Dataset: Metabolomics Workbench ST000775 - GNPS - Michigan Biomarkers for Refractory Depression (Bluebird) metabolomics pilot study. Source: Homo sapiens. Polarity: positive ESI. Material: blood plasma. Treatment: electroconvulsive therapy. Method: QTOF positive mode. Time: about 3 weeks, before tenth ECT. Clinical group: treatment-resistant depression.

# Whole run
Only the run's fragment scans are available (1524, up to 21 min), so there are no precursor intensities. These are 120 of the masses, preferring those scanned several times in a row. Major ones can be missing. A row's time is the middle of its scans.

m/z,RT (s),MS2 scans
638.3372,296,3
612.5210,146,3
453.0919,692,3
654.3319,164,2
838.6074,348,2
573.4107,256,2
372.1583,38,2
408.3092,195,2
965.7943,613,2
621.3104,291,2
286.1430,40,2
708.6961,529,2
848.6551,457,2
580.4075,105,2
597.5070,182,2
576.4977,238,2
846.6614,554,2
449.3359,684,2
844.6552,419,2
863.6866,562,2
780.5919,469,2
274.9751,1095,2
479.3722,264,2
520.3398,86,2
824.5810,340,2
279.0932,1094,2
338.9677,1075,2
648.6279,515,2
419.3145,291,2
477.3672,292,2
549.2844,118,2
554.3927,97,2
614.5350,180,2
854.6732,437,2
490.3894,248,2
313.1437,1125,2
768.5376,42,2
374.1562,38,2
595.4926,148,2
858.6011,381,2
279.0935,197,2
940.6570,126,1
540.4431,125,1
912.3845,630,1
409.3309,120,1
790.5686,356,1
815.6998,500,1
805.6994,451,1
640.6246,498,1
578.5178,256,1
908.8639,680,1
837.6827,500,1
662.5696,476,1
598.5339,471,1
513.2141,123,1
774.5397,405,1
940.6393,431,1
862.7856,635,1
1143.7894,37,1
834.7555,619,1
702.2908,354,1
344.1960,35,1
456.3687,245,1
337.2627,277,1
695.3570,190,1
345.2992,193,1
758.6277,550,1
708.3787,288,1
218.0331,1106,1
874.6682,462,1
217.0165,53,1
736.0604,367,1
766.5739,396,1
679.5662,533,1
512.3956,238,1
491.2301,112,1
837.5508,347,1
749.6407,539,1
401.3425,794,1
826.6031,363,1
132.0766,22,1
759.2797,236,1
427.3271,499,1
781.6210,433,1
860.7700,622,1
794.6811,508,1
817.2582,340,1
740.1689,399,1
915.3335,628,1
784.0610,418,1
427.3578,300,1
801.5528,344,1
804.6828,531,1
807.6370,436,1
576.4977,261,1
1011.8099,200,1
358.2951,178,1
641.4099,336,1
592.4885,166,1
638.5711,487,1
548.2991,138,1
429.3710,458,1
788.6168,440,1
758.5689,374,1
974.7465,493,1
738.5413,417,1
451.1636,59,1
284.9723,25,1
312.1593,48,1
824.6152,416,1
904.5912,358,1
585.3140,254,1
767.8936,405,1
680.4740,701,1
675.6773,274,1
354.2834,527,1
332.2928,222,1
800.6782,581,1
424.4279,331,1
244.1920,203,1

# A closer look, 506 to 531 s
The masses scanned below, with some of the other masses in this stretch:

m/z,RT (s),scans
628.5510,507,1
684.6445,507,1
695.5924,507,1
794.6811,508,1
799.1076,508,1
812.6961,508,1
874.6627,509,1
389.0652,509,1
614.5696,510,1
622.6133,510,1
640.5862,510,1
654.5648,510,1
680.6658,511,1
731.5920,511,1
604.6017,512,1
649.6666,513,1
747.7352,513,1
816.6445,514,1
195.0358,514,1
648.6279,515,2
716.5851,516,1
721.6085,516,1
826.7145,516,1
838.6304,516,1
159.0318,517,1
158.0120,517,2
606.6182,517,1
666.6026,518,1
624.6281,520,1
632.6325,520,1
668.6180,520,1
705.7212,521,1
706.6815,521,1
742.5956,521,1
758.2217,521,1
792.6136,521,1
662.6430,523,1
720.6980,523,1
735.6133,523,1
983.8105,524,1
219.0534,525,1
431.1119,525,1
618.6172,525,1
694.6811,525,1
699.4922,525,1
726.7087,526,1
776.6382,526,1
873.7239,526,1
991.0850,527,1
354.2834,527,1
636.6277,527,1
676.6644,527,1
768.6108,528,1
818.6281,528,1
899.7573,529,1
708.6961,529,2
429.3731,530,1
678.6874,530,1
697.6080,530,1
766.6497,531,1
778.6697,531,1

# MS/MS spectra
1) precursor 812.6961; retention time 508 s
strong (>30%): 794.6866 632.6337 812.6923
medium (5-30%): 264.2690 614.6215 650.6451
C48H94NO8+; most likely C48H93NO8 as [M+H]+. No structure assigned.
Fragment ions: 812.6923: C48H94NO8+ precursor; 794.6866: C48H92NO7+ (loss of H2O); 650.6451: C42H84NO3+; 632.6337: C42H82NO2+; 614.6215: C42H80NO+; 264.2690: C18H34N+

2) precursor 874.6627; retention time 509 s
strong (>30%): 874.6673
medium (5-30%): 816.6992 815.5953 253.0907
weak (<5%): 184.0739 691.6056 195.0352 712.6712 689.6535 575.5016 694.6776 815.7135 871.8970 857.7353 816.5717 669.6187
Tentative composition C50H94NNaO7P+.
Fragment ions: 874.6673: C50H94NNaO7P+ precursor; 815.5953: C47H85NaO7P+ (loss of C3H9N); 691.6056: C47H79O3+

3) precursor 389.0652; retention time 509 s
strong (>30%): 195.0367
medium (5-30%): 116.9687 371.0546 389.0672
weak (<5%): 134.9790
Possibly a dimer of the ion at 195.0367. Neutral losses: H2O to 371.0546. Formula: undetermined. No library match.

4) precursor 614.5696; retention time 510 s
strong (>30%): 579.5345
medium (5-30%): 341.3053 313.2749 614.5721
Tentative composition C37H76NO5+.
Fragment ions: 614.5721: C37H76NO5+ precursor; 579.5345: C37H71O4+ (loss of H2O + NH3); 341.3053: C21H41O3+; 313.2749: C19H37O3+

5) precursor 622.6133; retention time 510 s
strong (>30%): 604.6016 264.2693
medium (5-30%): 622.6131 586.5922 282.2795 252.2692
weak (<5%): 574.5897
Lipid: Cer 18:1;O2/22:0 (C40H79NO3, [M+H]+).
Fragment ions: 622.6131: C40H80NO3+ precursor; 604.6016: C40H78NO2+ (loss of H2O); 586.5922: C40H76NO+ (loss of 2 H2O); 282.2795: C18H36NO+; 264.2693: C18H34N+; 252.2692: C17H34N+

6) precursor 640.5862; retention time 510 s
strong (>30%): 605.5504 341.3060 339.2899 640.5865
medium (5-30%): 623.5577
Level 3: DG 18:0_18:1 | C39H74O5 | [M+NH4]+.
Fragment ions: 640.5865: C39H78NO5+ precursor; 605.5504: C39H73O4+ (loss of H2O + NH3); 341.3060: C21H41O3+; 339.2899: C21H39O3+

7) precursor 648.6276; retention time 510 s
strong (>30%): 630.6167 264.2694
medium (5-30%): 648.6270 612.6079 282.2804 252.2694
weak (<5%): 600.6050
ceramide; Cer 18:1;O2/24:1; C42H81NO3; [M+H]+.
Fragment ions: 648.6270: C42H82NO3+ precursor; 630.6167: C42H80NO2+ (loss of H2O); 612.6079: C42H78NO+ (loss of 2 H2O); 282.2804: C18H36NO+; 264.2694: C18H34N+; 252.2694: C17H34N+

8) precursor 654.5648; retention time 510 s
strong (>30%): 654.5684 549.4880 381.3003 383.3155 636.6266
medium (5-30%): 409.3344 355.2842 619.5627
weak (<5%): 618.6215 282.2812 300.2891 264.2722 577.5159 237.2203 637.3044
C39H76NO6+; most likely C39H72O6 as [M+NH4]+. No structure assigned.
Fragment ions: 654.5684: C39H76NO6+ precursor; 549.4880: C35H65O4+; 383.3155: C23H43O4+; 381.3003: C23H41O4+; 355.2842: C21H39O4+; 300.2891: C18H38NO2+; 282.2812: C18H36NO+

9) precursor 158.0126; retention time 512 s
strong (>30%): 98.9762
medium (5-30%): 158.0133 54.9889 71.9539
Likely inorganic or metal-containing ion.

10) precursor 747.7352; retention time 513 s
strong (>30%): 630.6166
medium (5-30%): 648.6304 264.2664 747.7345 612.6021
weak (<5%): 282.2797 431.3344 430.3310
A weak lead: Cer 48:3;O2, C48H91NO3, [M+NH4]+.
Fragment ions: 747.7345: C48H95N2O3+ precursor; 648.6304: C42H82NO3+ (loss of C6H13N); 630.6166: C42H80NO2+; 282.2797: C18H36NO+

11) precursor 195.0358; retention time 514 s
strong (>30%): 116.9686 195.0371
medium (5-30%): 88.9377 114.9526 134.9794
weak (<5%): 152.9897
Likely inorganic or metal-containing ion.

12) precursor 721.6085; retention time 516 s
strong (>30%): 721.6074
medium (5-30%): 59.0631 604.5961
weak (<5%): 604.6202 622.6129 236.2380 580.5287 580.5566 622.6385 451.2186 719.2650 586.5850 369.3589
Tentative composition C43H81N2O6+. This ion alone may not settle the call.

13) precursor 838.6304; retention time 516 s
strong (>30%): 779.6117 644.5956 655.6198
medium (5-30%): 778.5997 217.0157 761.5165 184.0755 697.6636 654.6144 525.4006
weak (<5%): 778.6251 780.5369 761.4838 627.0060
Ion formula C46H90NNaO8P+; adduct and structure open. This ion alone may not settle the call.
Fragment ions: 697.6636: C44H90O3P+; 184.0755: C12H10NO+

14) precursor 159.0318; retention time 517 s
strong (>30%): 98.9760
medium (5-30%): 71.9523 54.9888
Likely inorganic or metal-containing ion.

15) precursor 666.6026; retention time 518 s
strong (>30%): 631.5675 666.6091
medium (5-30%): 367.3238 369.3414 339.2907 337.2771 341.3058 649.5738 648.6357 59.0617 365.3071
diacylglycerol; DG 38:2; C41H76O5; [M+NH4]+.
Fragment ions: 666.6091: C41H80NO5+ precursor; 631.5675: C41H75O4+ (loss of H2O + NH3); 365.3071: C23H41O3+; 341.3058: C21H41O3+; 339.2907: C21H39O3+; 337.2771: C24H35N+•

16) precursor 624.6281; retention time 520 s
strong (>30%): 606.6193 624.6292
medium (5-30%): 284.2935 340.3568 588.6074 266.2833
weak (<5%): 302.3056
[M+H]+ of Cer 40:0;O2, C40H81NO3; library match, given at the level the spectrum supports.
Fragment ions: 624.6292: C40H82NO3+ precursor; 606.6193: C40H80NO2+ (loss of H2O); 588.6074: C40H78NO+ (loss of 2 H2O); 340.3568: C22H46NO+; 302.3056: C18H40NO2+

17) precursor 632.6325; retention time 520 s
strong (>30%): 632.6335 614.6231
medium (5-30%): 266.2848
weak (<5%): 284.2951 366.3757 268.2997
Ion formula C42H82NO2+; adduct and structure open.
Fragment ions: 632.6335: C42H82NO2+ precursor; 614.6231: C42H80NO+ (loss of H2O); 366.3757: C24H48NO+; 284.2951: C18H38NO+; 268.2997: C18H38N+; 266.2848: C18H36N+

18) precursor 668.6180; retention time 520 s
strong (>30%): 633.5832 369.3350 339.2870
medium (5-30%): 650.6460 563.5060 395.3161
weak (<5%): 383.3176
Ion formula C41H82NO5+; adduct and structure open. A better scan would help confirm this.

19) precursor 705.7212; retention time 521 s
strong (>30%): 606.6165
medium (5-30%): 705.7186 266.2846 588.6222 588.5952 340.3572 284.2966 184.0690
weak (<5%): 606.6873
Candidate ion formulas, none certain: C46H93N2O2+, score 0.21. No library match.

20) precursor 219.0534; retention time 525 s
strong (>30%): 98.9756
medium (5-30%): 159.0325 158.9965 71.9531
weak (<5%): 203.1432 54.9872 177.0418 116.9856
Likely metal adduct ion.

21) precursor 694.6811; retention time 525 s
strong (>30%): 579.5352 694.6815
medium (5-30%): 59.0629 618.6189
Likely inorganic or metal-containing ion.

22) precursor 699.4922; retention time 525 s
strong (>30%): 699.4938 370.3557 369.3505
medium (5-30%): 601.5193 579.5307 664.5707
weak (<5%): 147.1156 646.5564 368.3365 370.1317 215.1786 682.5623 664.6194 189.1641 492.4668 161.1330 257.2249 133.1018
Tentative composition C37H73NaO8P+.
Fragment ions: 699.4938: C37H73NaO8P+ precursor; 601.5193: C37H70NaO4+ (loss of H3PO4); 579.5307: C35H72NaO4+; 189.1641: C14H21+

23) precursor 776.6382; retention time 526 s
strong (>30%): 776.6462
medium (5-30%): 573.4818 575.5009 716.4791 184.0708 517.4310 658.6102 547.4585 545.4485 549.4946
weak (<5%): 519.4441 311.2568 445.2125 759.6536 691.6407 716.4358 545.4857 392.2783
Formula: undetermined. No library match.

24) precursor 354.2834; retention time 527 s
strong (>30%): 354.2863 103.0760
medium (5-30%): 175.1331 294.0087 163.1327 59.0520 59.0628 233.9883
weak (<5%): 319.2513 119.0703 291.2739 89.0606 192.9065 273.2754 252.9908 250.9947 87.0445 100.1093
Fragments with one fitting formula: 163.1327 C8H19O3+, 119.0703 C5H11O3+, 103.0760 C5H11O2+, 89.0606 C4H9O2+, 87.0445 C4H7O2+. Formula: undetermined. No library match.

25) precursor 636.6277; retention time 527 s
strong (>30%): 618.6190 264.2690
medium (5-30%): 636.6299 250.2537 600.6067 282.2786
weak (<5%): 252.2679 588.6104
Level 3: Cer 41:1;O2 | C41H81NO3 | [M+H]+.
Fragment ions: 636.6299: C41H82NO3+ precursor; 618.6190: C41H80NO2+ (loss of H2O); 600.6067: C41H78NO+ (loss of 2 H2O); 282.2786: C18H36NO+; 264.2690: C18H34N+; 250.2537: C17H32N+

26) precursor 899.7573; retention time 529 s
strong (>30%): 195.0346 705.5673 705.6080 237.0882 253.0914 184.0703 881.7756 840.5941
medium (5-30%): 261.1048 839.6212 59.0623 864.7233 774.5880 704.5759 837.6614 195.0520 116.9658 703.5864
Tentative composition C52H104N2O7P+.

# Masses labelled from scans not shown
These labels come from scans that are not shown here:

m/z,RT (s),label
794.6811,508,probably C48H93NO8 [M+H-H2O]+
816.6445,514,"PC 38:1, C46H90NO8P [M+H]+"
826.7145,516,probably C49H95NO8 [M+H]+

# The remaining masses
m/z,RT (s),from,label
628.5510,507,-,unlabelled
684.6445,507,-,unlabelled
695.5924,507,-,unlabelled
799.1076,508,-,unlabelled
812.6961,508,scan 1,probably C48H93NO8 [M+H]+
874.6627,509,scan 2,tentatively C50H94NNaO7P+
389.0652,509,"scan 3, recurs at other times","unlabelled (perhaps background, or a peak's tail)"
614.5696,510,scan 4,tentatively C37H76NO5+
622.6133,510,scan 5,"Cer 18:1;O2/22:0, C40H79NO3 [M+H]+"
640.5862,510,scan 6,"DG 18:0_18:1, C39H74O5 [M+NH4]+"
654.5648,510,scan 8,probably C39H72O6 [M+NH4]+
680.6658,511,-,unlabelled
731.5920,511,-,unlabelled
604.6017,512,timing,probably [M+H-H2O]+ of the molecule that gives 622.6133 (Cer 18:1;O2/22:0)
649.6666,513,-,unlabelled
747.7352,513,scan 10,"tentatively Cer 48:3;O2, C48H91NO3 [M+NH4]+"
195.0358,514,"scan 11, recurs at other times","probably an inorganic or metal-containing ion (perhaps background, or a peak's tail)"
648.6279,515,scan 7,"Cer 18:1;O2/24:1, C42H81NO3 [M+H]+"
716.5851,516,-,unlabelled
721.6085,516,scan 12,tentatively C43H81N2O6+
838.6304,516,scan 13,probably C46H90NNaO8P+
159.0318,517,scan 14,probably an inorganic or metal-containing ion
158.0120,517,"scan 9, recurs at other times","probably an inorganic or metal-containing ion (perhaps background, or a peak's tail)"
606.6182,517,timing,probably [M+H-H2O]+ of the molecule that gives 624.6281 (putatively Cer 40:0;O2)
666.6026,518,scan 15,"DG 38:2, C41H76O5 [M+NH4]+"
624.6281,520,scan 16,"putatively Cer 40:0;O2, C40H81NO3 [M+H]+"
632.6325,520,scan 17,C42H82NO2+
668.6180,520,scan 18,probably C41H82NO5+
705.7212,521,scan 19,unlabelled
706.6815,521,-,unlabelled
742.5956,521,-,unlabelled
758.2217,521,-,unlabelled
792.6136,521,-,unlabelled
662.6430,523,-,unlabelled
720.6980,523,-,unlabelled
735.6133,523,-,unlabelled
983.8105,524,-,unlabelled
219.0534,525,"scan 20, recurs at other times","probably a metal adduct ion (perhaps background, or a peak's tail)"
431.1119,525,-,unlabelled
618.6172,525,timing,probably [M+H-H2O]+ of the molecule that gives 636.6277 (Cer 41:1;O2)
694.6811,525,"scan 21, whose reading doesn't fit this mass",unlabelled
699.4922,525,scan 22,tentatively C37H73NaO8P+
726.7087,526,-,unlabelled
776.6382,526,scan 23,unlabelled
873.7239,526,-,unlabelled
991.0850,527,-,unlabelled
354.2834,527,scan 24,unlabelled
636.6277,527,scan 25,"Cer 41:1;O2, C41H81NO3 [M+H]+"
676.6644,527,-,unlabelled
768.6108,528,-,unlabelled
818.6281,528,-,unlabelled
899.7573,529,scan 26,tentatively C52H104N2O7P+
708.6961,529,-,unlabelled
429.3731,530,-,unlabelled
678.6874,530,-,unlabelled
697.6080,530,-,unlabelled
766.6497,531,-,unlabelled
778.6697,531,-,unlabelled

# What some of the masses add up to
- At 510 s, 2 masses probably come from one molecule, Cer 18:1;O2/22:0 (C40H79NO3): 622.6133 [M+H]+ and 604.6017 [M+H-H2O]+.
- At 520 s, 2 masses probably come from one molecule, putatively Cer 40:0;O2 (C40H81NO3): 624.6281 [M+H]+ and 606.6182 [M+H-H2O]+.
- At 527 s, 2 masses probably come from one molecule, Cer 41:1;O2 (C41H81NO3): 636.6277 [M+H]+ and 618.6172 [M+H-H2O]+.